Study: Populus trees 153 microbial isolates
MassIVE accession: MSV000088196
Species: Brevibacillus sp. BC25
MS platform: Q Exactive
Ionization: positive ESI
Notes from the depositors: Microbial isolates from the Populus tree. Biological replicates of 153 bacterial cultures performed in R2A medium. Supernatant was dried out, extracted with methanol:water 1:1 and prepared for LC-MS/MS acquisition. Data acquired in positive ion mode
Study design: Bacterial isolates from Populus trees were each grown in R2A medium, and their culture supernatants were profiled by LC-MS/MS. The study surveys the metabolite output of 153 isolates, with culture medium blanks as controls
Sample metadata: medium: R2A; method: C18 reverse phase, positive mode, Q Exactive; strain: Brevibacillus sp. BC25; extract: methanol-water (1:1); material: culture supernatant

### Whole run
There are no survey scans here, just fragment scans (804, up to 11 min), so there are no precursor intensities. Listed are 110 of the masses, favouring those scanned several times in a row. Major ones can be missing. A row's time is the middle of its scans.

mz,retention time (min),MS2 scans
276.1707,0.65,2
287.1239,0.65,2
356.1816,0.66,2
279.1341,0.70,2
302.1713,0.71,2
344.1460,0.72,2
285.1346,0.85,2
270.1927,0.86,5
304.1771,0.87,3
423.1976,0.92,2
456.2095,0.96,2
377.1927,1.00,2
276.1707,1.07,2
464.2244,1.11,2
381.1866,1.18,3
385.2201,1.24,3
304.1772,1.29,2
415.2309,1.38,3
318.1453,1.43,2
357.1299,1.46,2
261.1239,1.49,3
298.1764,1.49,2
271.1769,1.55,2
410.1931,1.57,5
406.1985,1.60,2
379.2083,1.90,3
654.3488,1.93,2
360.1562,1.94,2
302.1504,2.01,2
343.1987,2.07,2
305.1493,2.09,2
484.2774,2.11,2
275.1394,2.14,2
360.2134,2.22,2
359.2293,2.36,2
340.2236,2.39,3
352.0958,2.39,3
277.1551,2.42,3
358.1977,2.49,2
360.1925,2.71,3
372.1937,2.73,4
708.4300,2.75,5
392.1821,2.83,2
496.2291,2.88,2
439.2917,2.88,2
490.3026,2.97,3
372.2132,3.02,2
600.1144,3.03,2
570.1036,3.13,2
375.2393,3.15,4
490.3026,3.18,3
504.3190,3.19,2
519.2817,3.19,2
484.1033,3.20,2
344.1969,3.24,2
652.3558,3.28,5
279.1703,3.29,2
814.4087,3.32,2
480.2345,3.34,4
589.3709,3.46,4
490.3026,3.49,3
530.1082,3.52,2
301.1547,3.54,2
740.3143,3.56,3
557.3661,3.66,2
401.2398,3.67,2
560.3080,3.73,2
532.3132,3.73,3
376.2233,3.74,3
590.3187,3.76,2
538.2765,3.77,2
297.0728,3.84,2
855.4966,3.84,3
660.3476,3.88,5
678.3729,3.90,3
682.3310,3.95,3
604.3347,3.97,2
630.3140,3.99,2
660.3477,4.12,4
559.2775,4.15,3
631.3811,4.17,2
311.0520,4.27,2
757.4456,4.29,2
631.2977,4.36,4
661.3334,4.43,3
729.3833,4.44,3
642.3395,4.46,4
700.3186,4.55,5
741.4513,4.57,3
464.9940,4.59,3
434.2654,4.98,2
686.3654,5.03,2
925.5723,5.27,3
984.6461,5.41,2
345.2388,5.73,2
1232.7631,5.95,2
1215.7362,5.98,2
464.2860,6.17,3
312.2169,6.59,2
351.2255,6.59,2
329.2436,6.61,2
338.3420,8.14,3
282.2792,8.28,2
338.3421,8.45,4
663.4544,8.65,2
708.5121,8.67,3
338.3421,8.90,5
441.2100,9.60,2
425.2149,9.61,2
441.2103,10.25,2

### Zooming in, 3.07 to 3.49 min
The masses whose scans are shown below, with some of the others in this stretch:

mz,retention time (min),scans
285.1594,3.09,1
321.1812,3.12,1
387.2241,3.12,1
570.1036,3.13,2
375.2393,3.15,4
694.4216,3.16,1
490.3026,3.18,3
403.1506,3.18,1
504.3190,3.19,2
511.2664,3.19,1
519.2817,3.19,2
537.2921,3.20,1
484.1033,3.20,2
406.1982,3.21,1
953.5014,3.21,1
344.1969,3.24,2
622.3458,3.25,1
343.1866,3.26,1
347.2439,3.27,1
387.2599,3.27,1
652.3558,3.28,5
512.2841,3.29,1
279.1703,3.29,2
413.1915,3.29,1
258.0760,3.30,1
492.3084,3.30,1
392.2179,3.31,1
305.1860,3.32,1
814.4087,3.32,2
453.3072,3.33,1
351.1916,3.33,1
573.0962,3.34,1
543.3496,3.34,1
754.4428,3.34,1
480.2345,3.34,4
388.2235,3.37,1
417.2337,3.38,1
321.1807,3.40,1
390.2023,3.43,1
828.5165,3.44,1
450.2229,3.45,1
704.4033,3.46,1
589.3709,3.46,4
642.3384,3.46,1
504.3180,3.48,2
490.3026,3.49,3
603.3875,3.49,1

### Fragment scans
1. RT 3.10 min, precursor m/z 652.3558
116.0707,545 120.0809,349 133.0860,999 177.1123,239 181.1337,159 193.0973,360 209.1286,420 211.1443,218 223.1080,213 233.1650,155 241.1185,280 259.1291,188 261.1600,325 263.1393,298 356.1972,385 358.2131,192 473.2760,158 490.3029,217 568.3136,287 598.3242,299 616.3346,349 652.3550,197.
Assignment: Best ion formula, uncertain: C31H50N5O10+.
Annotated peaks:
- 116.0707: C5H10NO2+
- 133.0860: C6H13O3+
- 177.1123: C8H17O4+
- 181.1337: C10H17N2O+
- 193.0973: C10H13N2O2+
- 209.1286: C11H17N2O2+
- 211.1443: C11H19N2O2+
- 223.1080: C11H15N2O3+
- 233.1650: C14H21N2O+
- 241.1185: C11H17N2O4+
- 259.1291: C11H19N2O5+
- 261.1600: C15H21N2O2+
- 263.1393: C14H19N2O3+
- 356.1972: C20H26N3O3+
- 358.2131: C20H28N3O3+
- 490.3029: C25H40N5O5+ (loss of C6H10O5)
- 598.3242: C31H44N5O7+ (loss of 3 H2O)
- 616.3346: C31H46N5O8+ (loss of 2 H2O)
- 652.3550: C31H50N5O10+ precursor

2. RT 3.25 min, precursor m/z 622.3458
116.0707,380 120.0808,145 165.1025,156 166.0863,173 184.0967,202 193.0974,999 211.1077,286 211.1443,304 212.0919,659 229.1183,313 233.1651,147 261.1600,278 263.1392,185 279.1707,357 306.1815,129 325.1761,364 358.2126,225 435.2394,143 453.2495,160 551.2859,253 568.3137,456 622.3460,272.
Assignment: Precursor loses 3 H2O to 568.3137. Fragments with one fitting formula: 165.1025 C9H13N2O+, 116.0707 C5H10NO2+. Tentative formulas, best first: C30H48N5O9+ 0.25.

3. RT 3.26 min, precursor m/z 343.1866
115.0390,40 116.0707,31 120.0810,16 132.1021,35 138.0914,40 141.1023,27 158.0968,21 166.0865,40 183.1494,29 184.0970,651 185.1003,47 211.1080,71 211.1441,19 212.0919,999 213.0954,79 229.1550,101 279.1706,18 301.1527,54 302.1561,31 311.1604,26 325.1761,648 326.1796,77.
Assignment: Likely formula C16H26N2O6 ([M+H]+, ion C16H27N2O6+).
Ranked candidates for C16H26N2O6 [M+H]+:
- CCC(C)C(NC(=O)C1CCCN1C(=O)CCCC(=O)O)C(=O)O (in silico) (0.07)
- CC(C)CC(NC(=O)C1CCCN1C(=O)CCCC(=O)O)C(=O)O (in silico) (0.05)
- something else (0.88)
Annotated peaks:
- 138.0914: C8H12NO+
- 166.0865: C9H12NO2+ (loss of C7H15NO4)
- 184.0970: C9H14NO3+ (loss of C7H13NO3)
- 211.1080: C10H15N2O3+ (loss of C6H12O3)
- 212.0919: C10H14NO4+ (loss of C6H13NO2)
- 229.1550: C11H21N2O3+ (loss of C5H6O3)
- 325.1761: C16H25N2O5+ (loss of H2O)

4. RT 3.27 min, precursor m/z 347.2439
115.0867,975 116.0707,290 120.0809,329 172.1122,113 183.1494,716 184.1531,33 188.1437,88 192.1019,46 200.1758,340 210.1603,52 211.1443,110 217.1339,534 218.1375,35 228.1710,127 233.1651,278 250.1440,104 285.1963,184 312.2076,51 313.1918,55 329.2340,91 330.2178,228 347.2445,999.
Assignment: Best ion formula, uncertain: C19H31N4O2+.
Annotated peaks:
- 115.0867: C5H11N2O+
- 116.0707: C5H10NO2+
- 172.1122: C12H14N+ (loss of C7H17N3O2)
- 183.1494: C10H19N2O+ (loss of C9H12N2O)
- 188.1437: C13H18N+ (loss of C6H13N3O2)
- 192.1019: C11H14NO2+ (loss of C8H17N3)
- 200.1758: C10H22N3O+ (loss of C9H9NO)
- 210.1603: C11H20N3O+ (loss of C8H11NO)
- 211.1443: C11H19N2O2+ (loss of C8H12N2)
- 217.1339: C13H17N2O+ (loss of C6H14N2O)
- 228.1710: C11H22N3O2+ (loss of C8H9N)
- 233.1651: C14H21N2O+ (loss of C5H10N2O)
- 285.1963: C18H25N2O+ (loss of CH6N2O)
- 312.2076: C19H26N3O+ (loss of H2O + NH3)
- 329.2340: C19H29N4O+ (loss of H2O)
- 330.2178: C19H28N3O2+ (loss of NH3)
- 347.2445: C19H31N4O2+ precursor

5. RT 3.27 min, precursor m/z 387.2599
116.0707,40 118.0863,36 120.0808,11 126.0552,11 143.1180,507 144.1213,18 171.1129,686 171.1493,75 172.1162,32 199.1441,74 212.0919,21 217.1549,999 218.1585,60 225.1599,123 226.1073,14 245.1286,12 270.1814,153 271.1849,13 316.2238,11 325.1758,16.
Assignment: Likely formula C18H34N4O5 ([M+H]+, ion C18H35N4O5+). Likely class: Polypeptides.
Ranked candidates for C18H34N4O5 [M+H]+:
- CC(N)C(=O)NC(C(=O)NC(C(=O)NC(C(=O)O)C(C)C)C(C)C)C(C)C (in silico) (0.16)
- something else (0.84)
Annotated peaks:
- 116.0707: C5H10NO2+
- 143.1180: C7H15N2O+
- 171.1129: C8H15N2O2+
- 171.1493: C9H19N2O+
- 199.1441: C10H19N2O2+ (loss of C8H16N2O3)
- 217.1549: C10H21N2O3+ (loss of C8H14N2O2)
- 225.1599: C12H21N2O2+ (loss of C6H14N2O3)
- 270.1814: C13H24N3O3+ (loss of C5H11NO2)

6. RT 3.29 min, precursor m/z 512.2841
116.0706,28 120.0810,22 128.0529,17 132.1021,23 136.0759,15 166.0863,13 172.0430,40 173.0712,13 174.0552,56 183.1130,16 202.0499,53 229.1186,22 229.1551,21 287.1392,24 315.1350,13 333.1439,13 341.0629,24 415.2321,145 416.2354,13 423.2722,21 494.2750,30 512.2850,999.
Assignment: Likely formula C25H39N5O5 ([M+Na]+, ion C25H39N5NaO5+). This ion alone may not settle the call.
Annotated peaks:
- 116.0706: C5H10NO2+
- 132.1021: C6H14NO2+
- 136.0759: C8H10NO+
- 166.0863: C9H12NO2+
- 173.0712: C10H9N2O+
- 174.0552: C10H8NO2+
- 183.1130: C9H15N2O2+
- 202.0499: C11H8NO3+
- 229.1186: C10H17N2O4+
- 229.1551: C11H21N2O3+
- 287.1392: C16H19N2O3+
- 315.1350: C17H19N2O4+ (loss of C8H20N3NaO)
- 333.1439: C17H21N2O5+ (loss of C8H18N3Na)
- 415.2321: C20H32N4NaO4+ (loss of C5H7NO)
- 423.2722: C23H36N4NaO2+ (loss of C2H3NO3)
- 494.2750: C25H37N5NaO4+ (loss of H2O)
- 512.2850: C25H39N5NaO5+ precursor

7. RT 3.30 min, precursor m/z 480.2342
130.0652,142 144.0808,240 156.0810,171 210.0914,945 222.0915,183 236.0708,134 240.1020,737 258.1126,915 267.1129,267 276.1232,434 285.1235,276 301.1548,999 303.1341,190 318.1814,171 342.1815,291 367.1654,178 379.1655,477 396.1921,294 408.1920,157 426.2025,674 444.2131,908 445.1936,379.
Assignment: Likely formula C23H33N3O8 ([M+H]+, ion C23H34N3O8+). Likely class: Carboxylic acids and derivatives.
Annotated peaks:
- 130.0652: C9H8N+
- 144.0808: C10H10N+
- 156.0810: C11H10N+
- 210.0914: C14H12NO+
- 222.0915: C15H12NO+
- 236.0708: C15H10NO2+
- 240.1020: C15H14NO2+
- 258.1126: C15H16NO3+
- 276.1232: C15H18NO4+
- 285.1235: C16H17N2O3+ (loss of C7H17NO5)
- 301.1548: C17H21N2O3+ (loss of C6H13NO5)
- 303.1341: C16H19N2O4+ (loss of C7H15NO4)
- 318.1814: C17H24N3O3+ (loss of C6H10O5)
- 342.1815: C19H24N3O3+ (loss of C4H10O5)
- 367.1654: C21H23N2O4+
- 379.1655: C22H23N2O4+
- 396.1921: C22H26N3O4+
- 408.1920: C23H26N3O4+
- 426.2025: C23H28N3O5+ (loss of 3 H2O)
- 444.2131: C23H30N3O6+ (loss of 2 H2O)

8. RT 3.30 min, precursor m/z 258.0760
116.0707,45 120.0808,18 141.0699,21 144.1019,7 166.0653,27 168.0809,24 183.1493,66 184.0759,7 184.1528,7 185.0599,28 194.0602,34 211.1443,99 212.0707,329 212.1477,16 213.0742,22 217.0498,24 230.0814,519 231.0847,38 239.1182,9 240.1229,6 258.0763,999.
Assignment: Likely formula C14H11NO4 ([M+H]+, ion C14H12NO4+).
Annotated peaks:
- 166.0653: C12H8N+ (loss of C2H4O4)
- 168.0809: C12H10N+ (loss of C2H2O4)
- 185.0599: C12H9O2+ (loss of C2H3NO2)
- 194.0602: C13H8NO+ (loss of CH2O2 + H2O)
- 212.0707: C13H10NO2+ (loss of CH2O2)
- 217.0498: C12H9O4+ (loss of C2H3N)
- 230.0814: C13H12NO3+ (loss of CO)
- 258.0763: C14H12NO4+ precursor

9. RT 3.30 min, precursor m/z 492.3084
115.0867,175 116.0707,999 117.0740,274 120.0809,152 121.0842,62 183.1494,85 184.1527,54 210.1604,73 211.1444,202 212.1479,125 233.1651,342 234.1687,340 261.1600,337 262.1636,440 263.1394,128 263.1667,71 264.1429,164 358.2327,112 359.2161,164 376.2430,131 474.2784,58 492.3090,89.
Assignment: Fragments with one fitting formula: 116.0707 C5H10NO2+, 115.0867 C5H11N2O+.

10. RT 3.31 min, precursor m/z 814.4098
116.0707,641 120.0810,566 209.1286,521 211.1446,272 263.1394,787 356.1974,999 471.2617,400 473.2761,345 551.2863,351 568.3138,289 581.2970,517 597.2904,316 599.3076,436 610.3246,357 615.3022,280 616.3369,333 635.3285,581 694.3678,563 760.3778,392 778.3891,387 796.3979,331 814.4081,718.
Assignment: Precursor loses H2O to 796.3979, 2 H2O to 778.3891, 3 H2O to 760.3778. Fragments with one fitting formula: 116.0707 C5H10NO2+.

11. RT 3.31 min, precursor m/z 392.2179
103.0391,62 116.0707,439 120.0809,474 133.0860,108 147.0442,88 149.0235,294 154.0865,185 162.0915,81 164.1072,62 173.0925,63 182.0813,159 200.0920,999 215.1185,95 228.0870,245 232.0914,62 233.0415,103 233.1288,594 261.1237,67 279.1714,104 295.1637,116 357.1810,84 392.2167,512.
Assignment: Likely formula C20H29N3O5 ([M+H]+, ion C20H30N3O5+).
Annotated peaks:
- 103.0391: C4H7O3+
- 116.0707: C5H10NO2+
- 147.0442: C9H7O2+
- 149.0235: C8H5O3+
- 154.0865: C8H12NO2+
- 162.0915: C10H12NO+
- 164.1072: C10H14NO+
- 173.0925: C7H13N2O3+
- 182.0813: C9H12NO3+
- 200.0920: C9H14NO4+ (loss of C11H16N2O)
- 215.1185: C13H15N2O+ (loss of C7H15NO4)
- 228.0870: C10H14NO5+ (loss of C10H16N2)
- 233.1288: C13H17N2O2+ (loss of C7H13NO3)
- 261.1237: C14H17N2O3+ (loss of C6H13NO2)
- 279.1714: C15H23N2O3+ (loss of C5H7NO2)
- 357.1810: C20H25N2O4+ (loss of H2O + NH3)
- 392.2167: C20H30N3O5+ precursor

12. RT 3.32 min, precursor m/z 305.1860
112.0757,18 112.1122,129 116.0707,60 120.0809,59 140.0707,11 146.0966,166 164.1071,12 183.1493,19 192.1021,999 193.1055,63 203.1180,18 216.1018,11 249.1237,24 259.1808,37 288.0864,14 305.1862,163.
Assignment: Likely formula C17H24N2O3 ([M+H]+, ion C17H25N2O3+).
Annotated peaks:
- 112.1122: C7H14N+ (loss of C10H11NO3)
- 116.0707: C5H10NO2+ (loss of C12H15NO)
- 146.0966: C10H12N+ (loss of C7H13NO3)
- 192.1021: C11H14NO2+ (loss of C6H11NO)
- 305.1862: C17H25N2O3+ precursor

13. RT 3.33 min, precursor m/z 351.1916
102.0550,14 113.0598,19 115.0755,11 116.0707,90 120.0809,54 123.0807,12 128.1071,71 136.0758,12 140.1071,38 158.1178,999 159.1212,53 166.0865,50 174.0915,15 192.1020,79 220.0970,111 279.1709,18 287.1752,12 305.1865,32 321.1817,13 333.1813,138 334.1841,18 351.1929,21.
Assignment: Likely formula C18H26N2O5 ([M+H]+, ion C18H27N2O5+). Likely class: Carboxylic acids and derivatives.
Ranked candidates for C18H26N2O5 [M+H]+:
- CC(C)CC(NC(C)C(=O)NC(Cc1ccccc1)C(=O)O)C(=O)O (0.39)
- CC(C)CC(NC(C)C(=O)O)C(=O)NC(Cc1ccccc1)C(=O)O (0.17)
- something else (0.44)
Annotated peaks:
- 116.0707: C5H10NO2+
- 128.1071: C7H14NO+
- 158.1178: C8H16NO2+ (loss of C10H11NO3)
- 166.0865: C9H12NO2+ (loss of C9H15NO3)
- 192.1020: C11H14NO2+ (loss of C7H13NO3)
- 220.0970: C12H14NO3+ (loss of C6H13NO2)
- 333.1813: C18H25N2O4+ (loss of H2O)
- 351.1929: C18H27N2O5+ precursor

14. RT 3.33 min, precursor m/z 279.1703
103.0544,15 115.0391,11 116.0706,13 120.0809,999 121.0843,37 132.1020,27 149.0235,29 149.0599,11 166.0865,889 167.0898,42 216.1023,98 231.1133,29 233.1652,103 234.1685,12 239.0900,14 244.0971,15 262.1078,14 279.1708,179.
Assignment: Ion formula C15H23N2O3+; adduct and structure open. Likely class: Carboxylic acids and derivatives.
Annotated peaks:
- 166.0865: C9H12NO2+ (loss of C6H11NO)
- 216.1023: C13H14NO2+
- 233.1652: C14H21N2O+ (loss of CH2O2)
- 279.1708: C15H23N2O3+ precursor

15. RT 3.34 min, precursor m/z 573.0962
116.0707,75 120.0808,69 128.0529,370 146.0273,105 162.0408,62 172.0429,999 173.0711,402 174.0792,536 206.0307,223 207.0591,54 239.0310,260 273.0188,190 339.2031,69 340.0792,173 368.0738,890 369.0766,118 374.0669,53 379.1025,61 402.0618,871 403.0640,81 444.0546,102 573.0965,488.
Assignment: Precursor loses C5H7NO3 to 444.0546. Fragments with one fitting formula: 116.0707 C5H10NO2+.

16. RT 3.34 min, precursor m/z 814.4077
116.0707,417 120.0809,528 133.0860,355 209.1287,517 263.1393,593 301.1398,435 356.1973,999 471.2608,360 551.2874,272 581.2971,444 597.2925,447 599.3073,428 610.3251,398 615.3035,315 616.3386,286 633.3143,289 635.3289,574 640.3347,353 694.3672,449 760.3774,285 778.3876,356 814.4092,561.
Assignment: Precursor loses 2 H2O to 778.3876, 3 H2O to 760.3774. Fragments with one fitting formula: 133.0860 C6H13O3+, 116.0707 C5H10NO2+. Often a marker: 133.0860 (polyethylene glycol unit); isomers are possible.

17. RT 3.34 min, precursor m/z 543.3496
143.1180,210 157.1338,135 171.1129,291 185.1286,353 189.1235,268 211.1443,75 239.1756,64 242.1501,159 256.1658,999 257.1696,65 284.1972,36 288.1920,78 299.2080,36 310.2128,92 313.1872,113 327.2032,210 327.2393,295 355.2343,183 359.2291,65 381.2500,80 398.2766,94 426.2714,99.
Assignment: Likely formula C25H46N6O7 ([M+H]+, ion C25H47N6O7+). Likely class: Polypeptides.
Annotated peaks:
- 143.1180: C7H15N2O+
- 157.1338: C8H17N2O+
- 171.1129: C8H15N2O2+
- 185.1286: C9H17N2O2+
- 189.1235: C8H17N2O3+
- 211.1443: C11H19N2O2+
- 239.1756: C13H23N2O2+
- 242.1501: C11H20N3O3+
- 256.1658: C12H22N3O3+
- 288.1920: C13H26N3O4+
- 310.2128: C16H28N3O3+
- 313.1872: C14H25N4O4+
- 327.2032: C15H27N4O4+
- 327.2393: C16H31N4O3+
- 355.2343: C17H31N4O4+ (loss of C8H16N2O3)
- 359.2291: C16H31N4O5+ (loss of C9H16N2O2)
- 381.2500: C19H33N4O4+ (loss of C6H14N2O3)
- 398.2766: C19H36N5O4+ (loss of C6H11NO3)
- 426.2714: C20H36N5O5+ (loss of C5H11NO2)

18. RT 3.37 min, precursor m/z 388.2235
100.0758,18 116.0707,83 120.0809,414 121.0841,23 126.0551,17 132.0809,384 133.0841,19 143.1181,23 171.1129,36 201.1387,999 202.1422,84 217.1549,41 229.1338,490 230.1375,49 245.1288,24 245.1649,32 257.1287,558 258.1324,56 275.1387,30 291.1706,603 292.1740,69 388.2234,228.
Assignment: Likely formula C21H29N3O4 ([M+H]+, ion C21H30N3O4+). Likely class: Carboxylic acids and derivatives.
Annotated peaks:
- 116.0707: C5H10NO2+
- 132.0809: C9H10N+
- 201.1387: C13H17N2+ (loss of C8H13NO4)
- 217.1549: C10H21N2O3+ (loss of C11H9NO)
- 229.1338: C14H17N2O+ (loss of C7H13NO3)
- 257.1287: C15H17N2O2+ (loss of C6H13NO2)
- 291.1706: C16H23N2O3+ (loss of C5H7NO)
- 388.2234: C21H30N3O4+ precursor

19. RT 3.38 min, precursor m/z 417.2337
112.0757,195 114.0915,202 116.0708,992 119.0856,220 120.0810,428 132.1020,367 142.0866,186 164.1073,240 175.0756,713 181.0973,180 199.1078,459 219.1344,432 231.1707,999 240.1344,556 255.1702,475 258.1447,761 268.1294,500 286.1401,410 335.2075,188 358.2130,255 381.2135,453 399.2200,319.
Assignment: Precursor loses 2 H2O to 381.2135. Fragments with one fitting formula: 164.1073 C10H14NO+, 142.0866 C7H12NO2+, 132.1020 C6H14NO2+, 119.0856 C9H11+, 116.0708 C5H10NO2+, 114.0915 C6H12NO+, 112.0757 C6H10NO+. Tentative formulas, best first: C18H33N4O7+ 0.32.

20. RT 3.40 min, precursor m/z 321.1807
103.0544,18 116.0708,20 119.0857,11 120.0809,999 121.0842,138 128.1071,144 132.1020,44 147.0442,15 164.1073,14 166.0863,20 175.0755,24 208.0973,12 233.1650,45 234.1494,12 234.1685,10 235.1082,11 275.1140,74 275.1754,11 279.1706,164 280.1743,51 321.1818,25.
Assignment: Likely formula C17H24N2O4 ([M+H]+, ion C17H25N2O4+). Likely class: Carboxylic acids and derivatives.
Ranked candidates for C17H24N2O4 [M+H]+:
- CC(=O)N(C(=O)C(N)Cc1ccccc1)C(CC(C)C)C(=O)O (in silico) (0.16)
- CC(=O)NC(Cc1ccccc1)C(=O)NC(CC(C)C)C(=O)O (0.14)
- CC(=O)NC(CC(C)C)C(=O)NC(Cc1ccccc1)C(=O)O (0.10)
- something else (0.60)
Annotated peaks:
- 128.1071: C7H14NO+ (loss of C10H11NO3)
- 132.1020: C6H14NO2+ (loss of C11H11NO2)
- 233.1650: C14H21N2O+ (loss of C3H4O3)
- 279.1706: C15H23N2O3+ (loss of C2H2O)
- 321.1818: C17H25N2O4+ precursor

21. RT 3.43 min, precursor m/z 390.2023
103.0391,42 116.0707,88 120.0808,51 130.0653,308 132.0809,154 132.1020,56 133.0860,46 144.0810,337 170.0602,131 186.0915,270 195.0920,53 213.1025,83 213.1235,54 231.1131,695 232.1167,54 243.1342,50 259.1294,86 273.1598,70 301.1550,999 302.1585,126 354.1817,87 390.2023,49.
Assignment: Likely formula C20H27N3O5 ([M+H]+, ion C20H28N3O5+). Likely class: Carboxylic acids and derivatives.
Annotated peaks:
- 103.0391: C4H7O3+
- 116.0707: C5H10NO2+
- 130.0653: C9H8N+
- 132.0809: C9H10N+
- 132.1020: C6H14NO2+
- 144.0810: C10H10N+
- 170.0602: C11H8NO+
- 186.0915: C12H12NO+
- 195.0920: C13H11N2+ (loss of C7H17NO5)
- 213.1025: C13H13N2O+ (loss of C7H15NO4)
- 213.1235: C10H17N2O3+ (loss of C10H11NO2)
- 231.1131: C13H15N2O2+ (loss of C7H13NO3)
- 243.1342: C11H19N2O4+ (loss of C9H9NO)
- 259.1294: C11H19N2O5+ (loss of C9H9N)
- 273.1598: C16H21N2O2+ (loss of C4H7NO3)
- 301.1550: C17H21N2O3+ (loss of C3H7NO2)
- 354.1817: C20H24N3O3+ (loss of 2 H2O)
- 390.2023: C20H28N3O5+ precursor

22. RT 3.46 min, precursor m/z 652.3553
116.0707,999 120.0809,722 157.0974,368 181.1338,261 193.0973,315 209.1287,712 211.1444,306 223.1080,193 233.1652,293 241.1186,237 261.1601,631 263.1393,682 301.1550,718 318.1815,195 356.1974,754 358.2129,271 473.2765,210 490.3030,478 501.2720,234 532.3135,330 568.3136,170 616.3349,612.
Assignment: Likely formula C31H49N5O10 ([M+H]+, ion C31H50N5O10+).
Annotated peaks:
- 116.0707: C5H10NO2+
- 157.0974: C7H13N2O2+
- 181.1338: C10H17N2O+
- 193.0973: C10H13N2O2+
- 209.1287: C11H17N2O2+
- 211.1444: C11H19N2O2+
- 223.1080: C11H15N2O3+
- 233.1652: C14H21N2O+
- 241.1186: C11H17N2O4+
- 261.1601: C15H21N2O2+
- 263.1393: C14H19N2O3+
- 301.1550: C17H21N2O3+
- 318.1815: C17H24N3O3+
- 356.1974: C20H26N3O3+
- 358.2129: C20H28N3O3+
- 490.3030: C25H40N5O5+ (loss of C6H10O5)
- 501.2720: C26H37N4O6+ (loss of C5H13NO4)
- 616.3349: C31H46N5O8+ (loss of 2 H2O)

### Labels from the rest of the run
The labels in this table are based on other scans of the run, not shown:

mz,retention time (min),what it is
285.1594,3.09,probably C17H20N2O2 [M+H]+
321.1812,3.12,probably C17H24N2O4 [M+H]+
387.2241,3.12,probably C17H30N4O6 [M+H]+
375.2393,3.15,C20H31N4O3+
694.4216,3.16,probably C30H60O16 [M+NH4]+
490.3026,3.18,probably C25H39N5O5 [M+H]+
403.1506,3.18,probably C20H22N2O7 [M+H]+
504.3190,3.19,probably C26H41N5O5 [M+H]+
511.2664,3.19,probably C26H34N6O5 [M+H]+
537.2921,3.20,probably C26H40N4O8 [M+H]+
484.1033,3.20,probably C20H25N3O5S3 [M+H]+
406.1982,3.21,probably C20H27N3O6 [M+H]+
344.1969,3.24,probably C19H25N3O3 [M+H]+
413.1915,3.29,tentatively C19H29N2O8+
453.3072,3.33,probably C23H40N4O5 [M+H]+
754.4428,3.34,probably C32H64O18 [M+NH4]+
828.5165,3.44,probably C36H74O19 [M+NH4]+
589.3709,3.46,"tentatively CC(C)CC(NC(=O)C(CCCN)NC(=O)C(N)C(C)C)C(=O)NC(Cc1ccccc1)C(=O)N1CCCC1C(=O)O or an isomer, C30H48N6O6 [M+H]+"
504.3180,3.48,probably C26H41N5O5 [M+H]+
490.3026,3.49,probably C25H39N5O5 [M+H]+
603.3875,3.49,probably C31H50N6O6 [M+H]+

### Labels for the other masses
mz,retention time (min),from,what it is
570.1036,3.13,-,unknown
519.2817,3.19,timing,probably [M+H-H2O]+ of the molecule that gives 537.2921 (C26H40N4O8)
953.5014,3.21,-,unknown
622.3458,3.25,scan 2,unknown
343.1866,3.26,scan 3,probably C16H26N2O6 [M+H]+
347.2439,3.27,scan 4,tentatively C19H31N4O2+
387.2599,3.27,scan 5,probably C18H34N4O5 [M+H]+
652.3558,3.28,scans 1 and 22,probably C31H49N5O10 [M+H]+
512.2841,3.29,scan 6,probably C25H39N5O5 [M+Na]+
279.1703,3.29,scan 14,C15H23N2O3+
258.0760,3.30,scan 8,probably C14H11NO4 [M+H]+
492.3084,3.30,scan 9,unknown
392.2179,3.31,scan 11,probably C20H29N3O5 [M+H]+
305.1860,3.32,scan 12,probably C17H24N2O3 [M+H]+
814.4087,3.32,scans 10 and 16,unknown
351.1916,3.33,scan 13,probably C18H26N2O5 [M+H]+
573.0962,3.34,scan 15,unknown
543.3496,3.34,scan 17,probably C25H46N6O7 [M+H]+
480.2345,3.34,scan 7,probably C23H33N3O8 [M+H]+
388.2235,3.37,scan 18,probably C21H29N3O4 [M+H]+
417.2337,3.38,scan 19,unknown
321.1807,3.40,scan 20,probably C17H24N2O4 [M+H]+
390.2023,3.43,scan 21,probably C20H27N3O5 [M+H]+
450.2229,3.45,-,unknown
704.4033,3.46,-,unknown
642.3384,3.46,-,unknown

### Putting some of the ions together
- At 3.20 min, 2 masses probably come from one molecule, C26H40N4O8: 537.2921 [M+H]+ and 519.2817 [M+H-H2O]+.